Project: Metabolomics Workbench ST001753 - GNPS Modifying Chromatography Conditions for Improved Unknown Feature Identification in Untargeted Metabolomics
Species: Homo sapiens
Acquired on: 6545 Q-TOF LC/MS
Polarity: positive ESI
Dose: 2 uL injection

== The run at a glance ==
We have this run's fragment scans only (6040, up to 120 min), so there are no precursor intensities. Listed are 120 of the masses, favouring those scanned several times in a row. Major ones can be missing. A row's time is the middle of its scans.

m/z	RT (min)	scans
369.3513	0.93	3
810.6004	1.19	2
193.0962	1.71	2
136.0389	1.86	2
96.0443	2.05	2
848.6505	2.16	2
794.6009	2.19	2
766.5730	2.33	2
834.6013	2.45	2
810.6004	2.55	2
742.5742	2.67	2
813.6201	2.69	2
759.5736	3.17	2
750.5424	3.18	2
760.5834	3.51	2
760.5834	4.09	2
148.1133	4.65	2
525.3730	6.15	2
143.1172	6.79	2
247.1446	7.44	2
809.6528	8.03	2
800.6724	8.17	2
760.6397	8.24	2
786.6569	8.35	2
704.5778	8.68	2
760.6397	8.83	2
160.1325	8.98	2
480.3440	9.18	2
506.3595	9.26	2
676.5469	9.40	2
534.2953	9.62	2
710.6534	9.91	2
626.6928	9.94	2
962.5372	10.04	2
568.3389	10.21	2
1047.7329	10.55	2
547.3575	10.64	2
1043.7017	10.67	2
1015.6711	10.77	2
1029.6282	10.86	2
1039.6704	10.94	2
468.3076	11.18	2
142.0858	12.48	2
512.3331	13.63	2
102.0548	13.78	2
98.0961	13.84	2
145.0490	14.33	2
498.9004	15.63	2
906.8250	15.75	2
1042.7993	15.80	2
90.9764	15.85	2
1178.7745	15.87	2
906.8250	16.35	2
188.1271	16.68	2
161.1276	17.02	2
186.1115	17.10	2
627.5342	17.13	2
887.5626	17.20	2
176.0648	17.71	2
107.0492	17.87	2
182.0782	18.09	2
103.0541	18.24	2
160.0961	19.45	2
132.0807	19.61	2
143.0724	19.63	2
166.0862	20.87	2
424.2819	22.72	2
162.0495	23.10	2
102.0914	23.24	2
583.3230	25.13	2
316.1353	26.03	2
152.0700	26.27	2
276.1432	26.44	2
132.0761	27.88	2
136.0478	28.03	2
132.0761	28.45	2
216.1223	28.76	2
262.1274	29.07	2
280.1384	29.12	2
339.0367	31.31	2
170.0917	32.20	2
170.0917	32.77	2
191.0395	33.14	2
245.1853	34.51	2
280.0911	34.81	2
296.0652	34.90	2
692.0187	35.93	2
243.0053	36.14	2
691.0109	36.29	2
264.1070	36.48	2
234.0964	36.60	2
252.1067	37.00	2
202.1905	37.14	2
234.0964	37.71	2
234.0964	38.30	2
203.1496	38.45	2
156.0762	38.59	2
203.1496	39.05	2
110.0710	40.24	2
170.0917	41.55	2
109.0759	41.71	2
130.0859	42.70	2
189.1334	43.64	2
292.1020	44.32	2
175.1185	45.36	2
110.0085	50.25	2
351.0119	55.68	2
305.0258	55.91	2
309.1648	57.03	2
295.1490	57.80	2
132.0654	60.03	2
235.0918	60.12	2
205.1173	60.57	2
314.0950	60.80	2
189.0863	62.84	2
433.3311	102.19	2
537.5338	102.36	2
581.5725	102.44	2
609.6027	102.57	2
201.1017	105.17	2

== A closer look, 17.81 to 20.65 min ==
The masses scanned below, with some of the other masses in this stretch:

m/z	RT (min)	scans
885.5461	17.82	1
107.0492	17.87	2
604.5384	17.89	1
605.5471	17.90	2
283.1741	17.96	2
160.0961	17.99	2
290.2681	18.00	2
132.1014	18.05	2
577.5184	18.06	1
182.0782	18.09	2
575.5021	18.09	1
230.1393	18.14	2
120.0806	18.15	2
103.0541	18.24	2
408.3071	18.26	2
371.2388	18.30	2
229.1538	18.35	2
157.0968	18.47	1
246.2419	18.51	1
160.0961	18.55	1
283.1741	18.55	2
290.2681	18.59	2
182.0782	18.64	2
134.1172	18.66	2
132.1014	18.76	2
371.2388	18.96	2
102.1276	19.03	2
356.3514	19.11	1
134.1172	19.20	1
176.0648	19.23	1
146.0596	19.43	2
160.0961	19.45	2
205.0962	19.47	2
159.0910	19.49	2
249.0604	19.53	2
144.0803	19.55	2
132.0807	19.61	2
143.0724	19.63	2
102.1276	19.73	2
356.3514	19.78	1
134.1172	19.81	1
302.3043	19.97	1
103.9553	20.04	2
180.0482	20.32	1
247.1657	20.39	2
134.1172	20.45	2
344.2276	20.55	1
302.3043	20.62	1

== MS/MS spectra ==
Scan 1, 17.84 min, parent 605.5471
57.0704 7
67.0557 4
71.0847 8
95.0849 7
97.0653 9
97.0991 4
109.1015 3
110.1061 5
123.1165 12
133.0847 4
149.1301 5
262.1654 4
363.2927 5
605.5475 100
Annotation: Small ions: 123.1165 C9H15+, 109.1015 C8H13+, 97.0653 C6H9O+, 95.0849 C7H11+, 71.0847 C5H11+, 57.0704 C4H9+. Formula: undetermined. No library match.

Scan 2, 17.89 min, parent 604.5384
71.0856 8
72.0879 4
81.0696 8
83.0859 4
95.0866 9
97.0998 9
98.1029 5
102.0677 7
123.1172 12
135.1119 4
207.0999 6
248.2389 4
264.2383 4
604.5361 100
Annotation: Small ions: 135.1119 C5H15N2O2+, 123.1172 C9H15+, 83.0859 C6H11+, 81.0696 C6H9+, 71.0856 C5H11+. Formula: undetermined. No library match.

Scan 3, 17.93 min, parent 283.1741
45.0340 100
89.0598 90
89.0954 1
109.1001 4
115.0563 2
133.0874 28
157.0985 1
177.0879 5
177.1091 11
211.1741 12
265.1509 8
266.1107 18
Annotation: Ranked ion formulas (unconfirmed): C12H27O7+, score 0.65. Top candidate: [M+H]+ of C12H26O7. If C12H27O7+: assigned product ions: 109.1001 C8H13+, 89.0598 C4H9O2+, 45.0340 C2H5O+. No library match.

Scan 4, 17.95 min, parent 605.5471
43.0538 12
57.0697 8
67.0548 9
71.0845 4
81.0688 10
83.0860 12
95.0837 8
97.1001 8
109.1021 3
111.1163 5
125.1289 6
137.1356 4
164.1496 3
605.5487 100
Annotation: Tentative composition C39H73O4+.
Assigned peaks:
43.0538 C3H7+
57.0697 C4H9+
67.0548 C5H7+
71.0845 C5H11+
81.0688 C6H9+
83.0860 C6H11+
97.1001 C7H13+
111.1163 C8H15+
605.5487 precursor

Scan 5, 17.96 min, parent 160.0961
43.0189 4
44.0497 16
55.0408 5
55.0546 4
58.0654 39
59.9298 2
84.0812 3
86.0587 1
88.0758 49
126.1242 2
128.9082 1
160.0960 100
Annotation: Tentatively Betonicine, C[N+]1(C)CC(O)CC1C(=O)[O-] (C7H13NO3, [M+H]+).
Assigned peaks:
44.0497 C2H6N+ (C5H8O3 lost)
55.0546 C4H7+ (C3H7NO3 lost)
58.0654 C3H8N+ (C4H6O3 lost)
84.0812 C5H10N+ (C2H4O3 lost)
88.0758 C4H10NO+ (C3H4O2 lost)
160.0960 precursor
Ranked candidates for C7H13NO3 [M+H]+:
Betonicine, C[N+]1(C)CC(O)CC1C(=O)[O-] 65%
not listed 35%

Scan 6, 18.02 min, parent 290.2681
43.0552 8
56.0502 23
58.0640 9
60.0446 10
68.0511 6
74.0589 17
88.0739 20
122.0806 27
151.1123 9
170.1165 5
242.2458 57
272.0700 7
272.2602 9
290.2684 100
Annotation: Tentatively N,N-bis(2-hydroxyethyl)dodecan-1-amine oxide, CCCCCCCCCCCC[N+]([O-])(CCO)CCO or a related isomer (C16H35NO3, [M+H]+). Class: Organonitrogen compounds.
Assigned peaks:
43.0552 C3H7+
56.0502 C3H6N+
58.0640 C3H8N+
60.0446 C2H6NO+
74.0589 C3H8NO+
122.0806 C4H12NO3+ (C12H24 lost)
151.1123 C10H15O+
242.2458 C15H32NO+ (CH4O2 lost)
290.2684 precursor
Ranked candidates for C16H35NO3 [M+H]+:
N,N-bis(2-hydroxyethyl)dodecan-1-amine oxide, CCCCCCCCCCCC[N+]([O-])(CCO)CCO 38%
not listed 62%

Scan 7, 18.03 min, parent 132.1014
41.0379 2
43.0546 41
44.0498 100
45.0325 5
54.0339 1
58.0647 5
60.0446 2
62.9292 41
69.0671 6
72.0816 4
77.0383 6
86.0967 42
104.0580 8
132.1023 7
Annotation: Tentatively Leucine, CC(C)CC(N)C(=O)O or a related isomer (C6H13NO2, [M+H]+). Class: Carboxylic acids and derivatives.
Assigned peaks:
43.0546 C3H7+ (C3H7NO2 lost)
44.0498 C2H6N+ (C4H8O2 lost)
45.0325 C2H5O+ (C4H9NO lost)
58.0647 C3H8N+ (C3H6O2 lost)
86.0967 C5H12N+ (CH2O2 lost)
132.1023 precursor

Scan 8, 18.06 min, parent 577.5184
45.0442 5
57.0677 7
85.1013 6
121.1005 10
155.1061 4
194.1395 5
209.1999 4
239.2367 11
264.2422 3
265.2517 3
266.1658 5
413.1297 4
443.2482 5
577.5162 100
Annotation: Tentative composition C37H69O4+.

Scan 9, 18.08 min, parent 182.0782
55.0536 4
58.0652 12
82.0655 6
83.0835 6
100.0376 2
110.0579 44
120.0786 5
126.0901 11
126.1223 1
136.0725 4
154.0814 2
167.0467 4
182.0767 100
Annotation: Small ions: 82.0655 C5H8N+, 58.0652 C3H8N+, 55.0536 C4H7+. Ranked ion formulas (unconfirmed): C7H13NNaO3+, score 0.11. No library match.

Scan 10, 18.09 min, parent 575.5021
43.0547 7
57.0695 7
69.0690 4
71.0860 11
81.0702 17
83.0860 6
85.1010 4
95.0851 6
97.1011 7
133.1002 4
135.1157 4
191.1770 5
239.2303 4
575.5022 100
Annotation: Likely formula C37H68O5 ([M+H-H2O]+, ion C37H67O4+). Class: Glycerolipids.
Assigned peaks:
43.0547 C3H7+
57.0695 C4H9+
69.0690 C5H9+
71.0860 C5H11+
81.0702 C6H9+
83.0860 C6H11+
85.1010 C6H13+
95.0851 C7H11+
97.1011 C7H13+
133.1002 C10H13+
135.1157 C10H15+
575.5022 precursor

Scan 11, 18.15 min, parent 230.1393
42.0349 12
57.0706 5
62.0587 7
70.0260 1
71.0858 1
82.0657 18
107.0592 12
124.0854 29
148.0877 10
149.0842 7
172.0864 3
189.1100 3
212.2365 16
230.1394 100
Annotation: Tentative composition C12H16N5+. A better scan would help confirm this.

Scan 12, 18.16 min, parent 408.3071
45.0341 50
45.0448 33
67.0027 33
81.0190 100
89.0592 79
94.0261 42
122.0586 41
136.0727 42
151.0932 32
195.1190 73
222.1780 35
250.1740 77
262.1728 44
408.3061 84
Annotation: Small ions: 89.0592 C4H9O2+, 45.0341 C2H5O+. Possible markers: 89.0592 (polyethylene glycol unit). Formula: undetermined. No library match.

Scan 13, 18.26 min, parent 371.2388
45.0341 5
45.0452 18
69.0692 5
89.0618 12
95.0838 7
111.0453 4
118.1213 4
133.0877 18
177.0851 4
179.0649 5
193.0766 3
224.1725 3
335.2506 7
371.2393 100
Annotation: Small ions: 69.0692 C5H9+, 45.0341 C2H5O+. Formula: undetermined. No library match.

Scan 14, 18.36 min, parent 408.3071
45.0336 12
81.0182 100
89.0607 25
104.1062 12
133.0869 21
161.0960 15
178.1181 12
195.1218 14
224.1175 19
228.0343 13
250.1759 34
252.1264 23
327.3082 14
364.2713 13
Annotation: Small ions: 104.1062 C5H14NO+, 45.0336 C2H5O+. Formula: undetermined. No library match.

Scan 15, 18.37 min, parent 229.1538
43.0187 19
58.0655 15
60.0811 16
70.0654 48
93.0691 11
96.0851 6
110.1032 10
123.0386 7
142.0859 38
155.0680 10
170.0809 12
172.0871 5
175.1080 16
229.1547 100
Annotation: Tentative composition C11H21N2O3+.
Assigned peaks:
43.0187 C2H3O+ (C9H18N2O2 lost)
58.0655 C3H8N+ (C8H13NO3 lost)
60.0811 C3H10N+ (C8H11NO3 lost)
70.0654 C4H8N+ (C7H13NO3 lost)
93.0691 C7H9+ (C4H12N2O3 lost)
142.0859 C7H12NO2+ (C4H9NO lost)
170.0809 C8H12NO3+ (C3H9N lost)
175.1080 C7H15N2O3+ (C4H6 lost)
229.1547 precursor

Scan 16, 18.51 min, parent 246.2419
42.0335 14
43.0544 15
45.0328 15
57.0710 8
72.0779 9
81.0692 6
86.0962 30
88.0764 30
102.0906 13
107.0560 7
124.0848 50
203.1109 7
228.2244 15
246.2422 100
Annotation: Likely formula C14H31NO2 ([M+H]+, ion C14H32NO2+).
Assigned peaks:
42.0335 C2H4N+
43.0544 C3H7+
45.0328 C2H5O+
81.0692 C6H9+
86.0962 C5H12N+ (C9H20O2 lost)
88.0764 C4H10NO+ (C10H22O lost)
102.0906 C5H12NO+ (C9H20O lost)
246.2422 precursor
Ranked candidates:
2-[decyl(2-hydroxyethyl)amino]ethanol, CCCCCCCCCCN(CCO)CCO as [M+H]+ 34%
Myristic acid, CCCCCCCCCCCCCC(=O)O as [M+NH4]+ 11%
not listed 55%

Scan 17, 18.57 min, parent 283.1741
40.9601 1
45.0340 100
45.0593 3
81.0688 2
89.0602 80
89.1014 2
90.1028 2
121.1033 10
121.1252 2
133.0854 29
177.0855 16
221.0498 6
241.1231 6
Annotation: Tentatively Hexaethylene glycol, OCCOCCOCCOCCOCCOCCO (C12H26O7, [M+H]+). Class: Organooxygen compounds.
Assigned peaks:
45.0340 C2H5O+
89.0602 C4H9O2+ (C8H18O5 lost)
133.0854 C6H13O3+ (C6H14O4 lost)
Ranked candidates for C12H26O7 [M+H]+:
Hexaethylene glycol, OCCOCCOCCOCCOCCOCCO 69%
not listed 31%

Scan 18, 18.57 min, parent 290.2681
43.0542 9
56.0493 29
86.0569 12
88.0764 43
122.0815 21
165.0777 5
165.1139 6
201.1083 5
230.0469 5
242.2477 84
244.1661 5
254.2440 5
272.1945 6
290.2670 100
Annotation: Likely formula C16H35NO3 ([M+H]+, ion C16H36NO3+).
Assigned peaks:
43.0542 C3H7+
56.0493 C3H6N+
88.0764 C4H10NO+
122.0815 C4H12NO3+ (C12H24 lost)
242.2477 C15H32NO+ (CH4O2 lost)
290.2670 precursor

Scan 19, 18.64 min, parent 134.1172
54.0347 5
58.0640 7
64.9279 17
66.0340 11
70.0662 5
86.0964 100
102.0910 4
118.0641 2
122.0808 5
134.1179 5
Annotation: Likely formula C6H15NO2 ([M+H]+, ion C6H16NO2+).
Assigned peaks:
54.0347 C3H4N+
58.0640 C3H8N+ (C3H8O2 lost)
86.0964 C5H12N+ (CH4O2 lost)
134.1179 precursor

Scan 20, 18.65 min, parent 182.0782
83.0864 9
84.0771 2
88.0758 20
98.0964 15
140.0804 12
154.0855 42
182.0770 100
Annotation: Tentative composition C7H13NNaO3+. A better scan would help confirm this.
Assigned peaks:
83.0864 C6H11+ (CH2NNaO3 lost)
88.0758 C4H10NO+ (C3H3NaO2 lost)
98.0964 C6H12N+ (CHNaO3 lost)
182.0770 precursor

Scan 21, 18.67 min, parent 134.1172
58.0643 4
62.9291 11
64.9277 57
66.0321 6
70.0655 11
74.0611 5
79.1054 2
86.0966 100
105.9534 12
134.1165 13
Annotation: Tentative composition C6H16NO2+. This spectrum alone may not be enough to confirm it.
Assigned peaks:
58.0643 C3H8N+ (C3H8O2 lost)
70.0655 C4H8N+
86.0966 C5H12N+ (CH4O2 lost)
134.1165 precursor

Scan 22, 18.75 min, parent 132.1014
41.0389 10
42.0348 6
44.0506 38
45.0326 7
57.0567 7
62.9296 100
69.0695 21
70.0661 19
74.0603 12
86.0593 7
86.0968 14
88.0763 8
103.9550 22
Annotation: Likely formula C6H13NO2 ([M+H]+, ion C6H14NO2+). Much of the strong signal is not assigned to this ion.

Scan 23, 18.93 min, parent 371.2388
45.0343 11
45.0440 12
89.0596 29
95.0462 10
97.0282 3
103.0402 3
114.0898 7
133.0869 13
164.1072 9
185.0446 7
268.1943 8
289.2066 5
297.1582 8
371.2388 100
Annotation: Small ions: 164.1072 C10H14NO+, 89.0596 C4H9O2+, 45.0343 C2H5O+. Possible markers: 89.0596 (polyethylene glycol unit). Formula: undetermined. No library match.

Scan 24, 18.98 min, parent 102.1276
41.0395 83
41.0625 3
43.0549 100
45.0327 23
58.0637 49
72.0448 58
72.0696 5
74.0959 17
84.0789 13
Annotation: Tentative composition C6H16N+. This ion alone may not settle the call.
Assigned peaks:
41.0395 C3H5+
43.0549 C3H7+ (C3H9N lost)
74.0959 C4H12N+ (C2H4 lost)

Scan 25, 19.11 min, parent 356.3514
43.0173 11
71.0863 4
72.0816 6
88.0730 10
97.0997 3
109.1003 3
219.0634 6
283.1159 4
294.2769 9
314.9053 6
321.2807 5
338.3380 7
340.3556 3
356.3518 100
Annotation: Ion formula C22H46NO2+; adduct and structure open.

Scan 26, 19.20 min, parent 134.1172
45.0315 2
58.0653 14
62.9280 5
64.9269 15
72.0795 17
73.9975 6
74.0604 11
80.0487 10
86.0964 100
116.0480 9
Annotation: Tentative composition C6H16NO2+. This spectrum alone may not be enough to confirm it.
Assigned peaks:
58.0653 C3H8N+ (C3H8O2 lost)
74.0604 C3H8NO+ (C3H8O lost)
86.0964 C5H12N+ (CH4O2 lost)

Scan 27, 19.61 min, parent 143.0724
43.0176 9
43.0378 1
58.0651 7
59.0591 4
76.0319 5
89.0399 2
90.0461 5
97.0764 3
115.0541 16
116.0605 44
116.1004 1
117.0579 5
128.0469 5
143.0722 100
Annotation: Neutral losses: HCN to 116.0605. Small ions: 115.0541 C9H7+. Formula: undetermined. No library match.

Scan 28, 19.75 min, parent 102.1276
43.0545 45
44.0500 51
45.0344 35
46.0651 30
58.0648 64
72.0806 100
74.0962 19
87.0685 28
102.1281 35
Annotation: Likely formula C6H15N ([M+H]+, ion C6H16N+). Class: Organonitrogen compounds. A better scan would help confirm this.
Assigned peaks:
43.0545 C3H7+ (C3H9N lost)
44.0500 C2H6N+ (C4H10 lost)
46.0651 C2H8N+ (C4H8 lost)
58.0648 C3H8N+ (C3H8 lost)
72.0806 C4H10N+ (C2H6 lost)
74.0962 C4H12N+ (C2H4 lost)
102.1281 precursor
Ranked candidates for C6H15N [M+H]+:
hexylamine, CCCCCCN 14%
Dipropylamine, CCCNCCC 4%
not listed 82%

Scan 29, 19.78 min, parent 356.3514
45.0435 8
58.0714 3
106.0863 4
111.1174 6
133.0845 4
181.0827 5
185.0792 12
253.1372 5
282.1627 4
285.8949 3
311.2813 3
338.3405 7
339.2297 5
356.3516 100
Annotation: Tentative composition C22H46NO2+.

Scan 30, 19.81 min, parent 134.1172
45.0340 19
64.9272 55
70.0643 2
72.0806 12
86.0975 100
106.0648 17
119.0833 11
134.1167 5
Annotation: Ion formula C6H16NO2+; adduct and structure open. A better scan would help confirm this.

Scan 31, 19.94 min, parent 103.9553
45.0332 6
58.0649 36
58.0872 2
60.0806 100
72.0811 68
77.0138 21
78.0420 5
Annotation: Formula: undetermined. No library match.

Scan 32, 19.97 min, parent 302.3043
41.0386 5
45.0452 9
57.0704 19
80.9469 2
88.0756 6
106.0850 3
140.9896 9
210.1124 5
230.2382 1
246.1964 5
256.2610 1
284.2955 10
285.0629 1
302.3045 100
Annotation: Likely formula C18H39NO2 ([M+H]+, ion C18H40NO2+).
Assigned peaks:
41.0386 C3H5+
57.0704 C4H9+
88.0756 C4H10NO+
284.2955 C18H38NO+ (H2O lost)
302.3045 precursor
Ranked candidates:
stearic acid, CCCCCCCCCCCCCCCCCC(=O)O as [M+NH4]+ 13%
2,2'-(Tetradecylimino)diethanol, CCCCCCCCCCCCCCN(CCO)CCO as [M+H]+ 5%
not listed 82%

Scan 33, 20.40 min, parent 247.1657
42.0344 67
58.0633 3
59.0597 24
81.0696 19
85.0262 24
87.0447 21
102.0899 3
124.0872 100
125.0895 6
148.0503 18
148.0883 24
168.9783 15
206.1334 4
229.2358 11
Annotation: Tentative composition C12H19N6+. This ion alone may not settle the call.
Assigned peaks:
42.0344 C2H4N+
59.0597 C2H7N2+ (C10H12N4 lost)
81.0696 C6H9+ (C6H10N6 lost)
124.0872 C6H10N3+ (C6H9N3 lost)

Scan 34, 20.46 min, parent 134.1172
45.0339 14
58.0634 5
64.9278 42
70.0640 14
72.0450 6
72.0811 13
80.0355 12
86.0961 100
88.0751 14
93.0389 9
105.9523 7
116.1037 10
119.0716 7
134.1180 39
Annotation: Likely formula C6H15NO2 ([M+H]+, ion C6H16NO2+).
Assigned peaks:
45.0339 C2H5O+ (C4H11NO lost)
70.0640 C4H8N+
72.0450 C3H6NO+
72.0811 C4H10N+ (C2H6O2 lost)
86.0961 C5H12N+ (CH4O2 lost)
88.0751 C4H10NO+ (C2H6O lost)
134.1180 precursor

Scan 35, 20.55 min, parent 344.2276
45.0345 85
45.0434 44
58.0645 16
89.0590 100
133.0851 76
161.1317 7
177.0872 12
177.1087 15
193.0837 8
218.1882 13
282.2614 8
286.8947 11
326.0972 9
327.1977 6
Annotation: Small ions: 89.0590 C4H9O2+, 58.0645 C3H8N+. Possible markers: 89.0590 (polyethylene glycol unit). Formula: undetermined. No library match.

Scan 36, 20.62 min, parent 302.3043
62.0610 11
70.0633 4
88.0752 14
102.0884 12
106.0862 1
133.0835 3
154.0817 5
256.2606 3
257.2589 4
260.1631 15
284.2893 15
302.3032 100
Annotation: Likely formula C18H39NO2 ([M+H]+, ion C18H40NO2+).

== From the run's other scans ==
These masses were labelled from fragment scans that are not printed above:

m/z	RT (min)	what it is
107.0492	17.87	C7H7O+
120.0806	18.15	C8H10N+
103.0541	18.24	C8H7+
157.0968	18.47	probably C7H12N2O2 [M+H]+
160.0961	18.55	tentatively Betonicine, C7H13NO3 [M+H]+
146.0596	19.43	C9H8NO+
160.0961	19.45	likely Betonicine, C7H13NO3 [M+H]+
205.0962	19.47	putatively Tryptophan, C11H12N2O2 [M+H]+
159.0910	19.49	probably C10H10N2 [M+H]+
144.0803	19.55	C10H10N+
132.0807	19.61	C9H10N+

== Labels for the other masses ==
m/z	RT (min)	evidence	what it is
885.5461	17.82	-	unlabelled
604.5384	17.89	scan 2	unlabelled
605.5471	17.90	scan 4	tentatively C39H73O4+
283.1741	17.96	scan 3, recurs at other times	unlabelled (perhaps background, or a peak's tail)
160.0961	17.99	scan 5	tentatively Betonicine, C7H13NO3 [M+H]+
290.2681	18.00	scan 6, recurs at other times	tentatively N,N-bis(2-hydroxyethyl)dodecan-1-amine oxide or an isomer, C16H35NO3 [M+H]+, usually a lab contaminant (perhaps background, or a peak's tail)
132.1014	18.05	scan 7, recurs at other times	tentatively Leucine or an isomer, C6H13NO2 [M+H]+ (perhaps background, or a peak's tail)
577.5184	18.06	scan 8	tentatively C37H69O4+
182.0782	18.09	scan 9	unlabelled
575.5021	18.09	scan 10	probably C37H68O5 [M+H-H2O]+
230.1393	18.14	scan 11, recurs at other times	tentatively C12H16N5+ (perhaps background, or a peak's tail)
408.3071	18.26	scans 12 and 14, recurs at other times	unlabelled (perhaps background, or a peak's tail)
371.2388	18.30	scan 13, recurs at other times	unlabelled (perhaps background, or a peak's tail)
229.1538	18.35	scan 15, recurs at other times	tentatively C11H21N2O3+ (perhaps background, or a peak's tail)
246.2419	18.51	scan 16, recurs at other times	probably C14H31NO2 [M+H]+ (perhaps background, or a peak's tail)
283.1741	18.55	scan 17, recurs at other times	tentatively Hexaethylene glycol, C12H26O7 [M+H]+, usually a lab contaminant (perhaps background, or a peak's tail)
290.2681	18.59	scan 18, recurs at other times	probably C16H35NO3 [M+H]+ (perhaps background, or a peak's tail)
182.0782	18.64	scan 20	tentatively C7H13NNaO3+
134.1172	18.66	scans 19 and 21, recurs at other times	probably C6H15NO2 [M+H]+ (perhaps background, or a peak's tail)
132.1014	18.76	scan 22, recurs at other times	probably C6H13NO2 [M+H]+ (the spectrum may be mixed) (perhaps background, or a peak's tail)
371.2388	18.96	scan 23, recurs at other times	unlabelled (perhaps background, or a peak's tail)
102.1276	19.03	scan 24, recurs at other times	tentatively C6H16N+ (perhaps background, or a peak's tail)
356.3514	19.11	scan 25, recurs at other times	probably C22H46NO2+ (perhaps background, or a peak's tail)
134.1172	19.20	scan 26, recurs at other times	tentatively C6H16NO2+ (perhaps background, or a peak's tail)
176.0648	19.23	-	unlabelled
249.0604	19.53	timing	probably [M+2Na-H]+ of the molecule that gives 205.0962 (putatively Tryptophan)
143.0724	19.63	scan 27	unlabelled
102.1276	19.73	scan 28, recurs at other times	probably C6H15N [M+H]+ (perhaps background, or a peak's tail)
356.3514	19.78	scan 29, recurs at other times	tentatively C22H46NO2+ (perhaps background, or a peak's tail)
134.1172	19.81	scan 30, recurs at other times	probably C6H16NO2+ (perhaps background, or a peak's tail)
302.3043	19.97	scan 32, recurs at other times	probably C18H39NO2 [M+H]+ (perhaps background, or a peak's tail)
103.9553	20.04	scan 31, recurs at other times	unlabelled (perhaps background, or a peak's tail)
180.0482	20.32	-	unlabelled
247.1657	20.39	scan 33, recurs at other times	tentatively C12H19N6+ (perhaps background, or a peak's tail)
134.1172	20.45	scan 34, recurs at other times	probably C6H15NO2 [M+H]+ (perhaps background, or a peak's tail)
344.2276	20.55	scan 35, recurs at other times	unlabelled (perhaps background, or a peak's tail)
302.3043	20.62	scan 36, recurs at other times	probably C18H39NO2 [M+H]+ (perhaps background, or a peak's tail)

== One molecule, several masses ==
- At 19.47 min, 2 masses probably come from one molecule, putatively Tryptophan (C11H12N2O2): 205.0962 [M+H]+ and 249.0604 [M+2Na-H]+.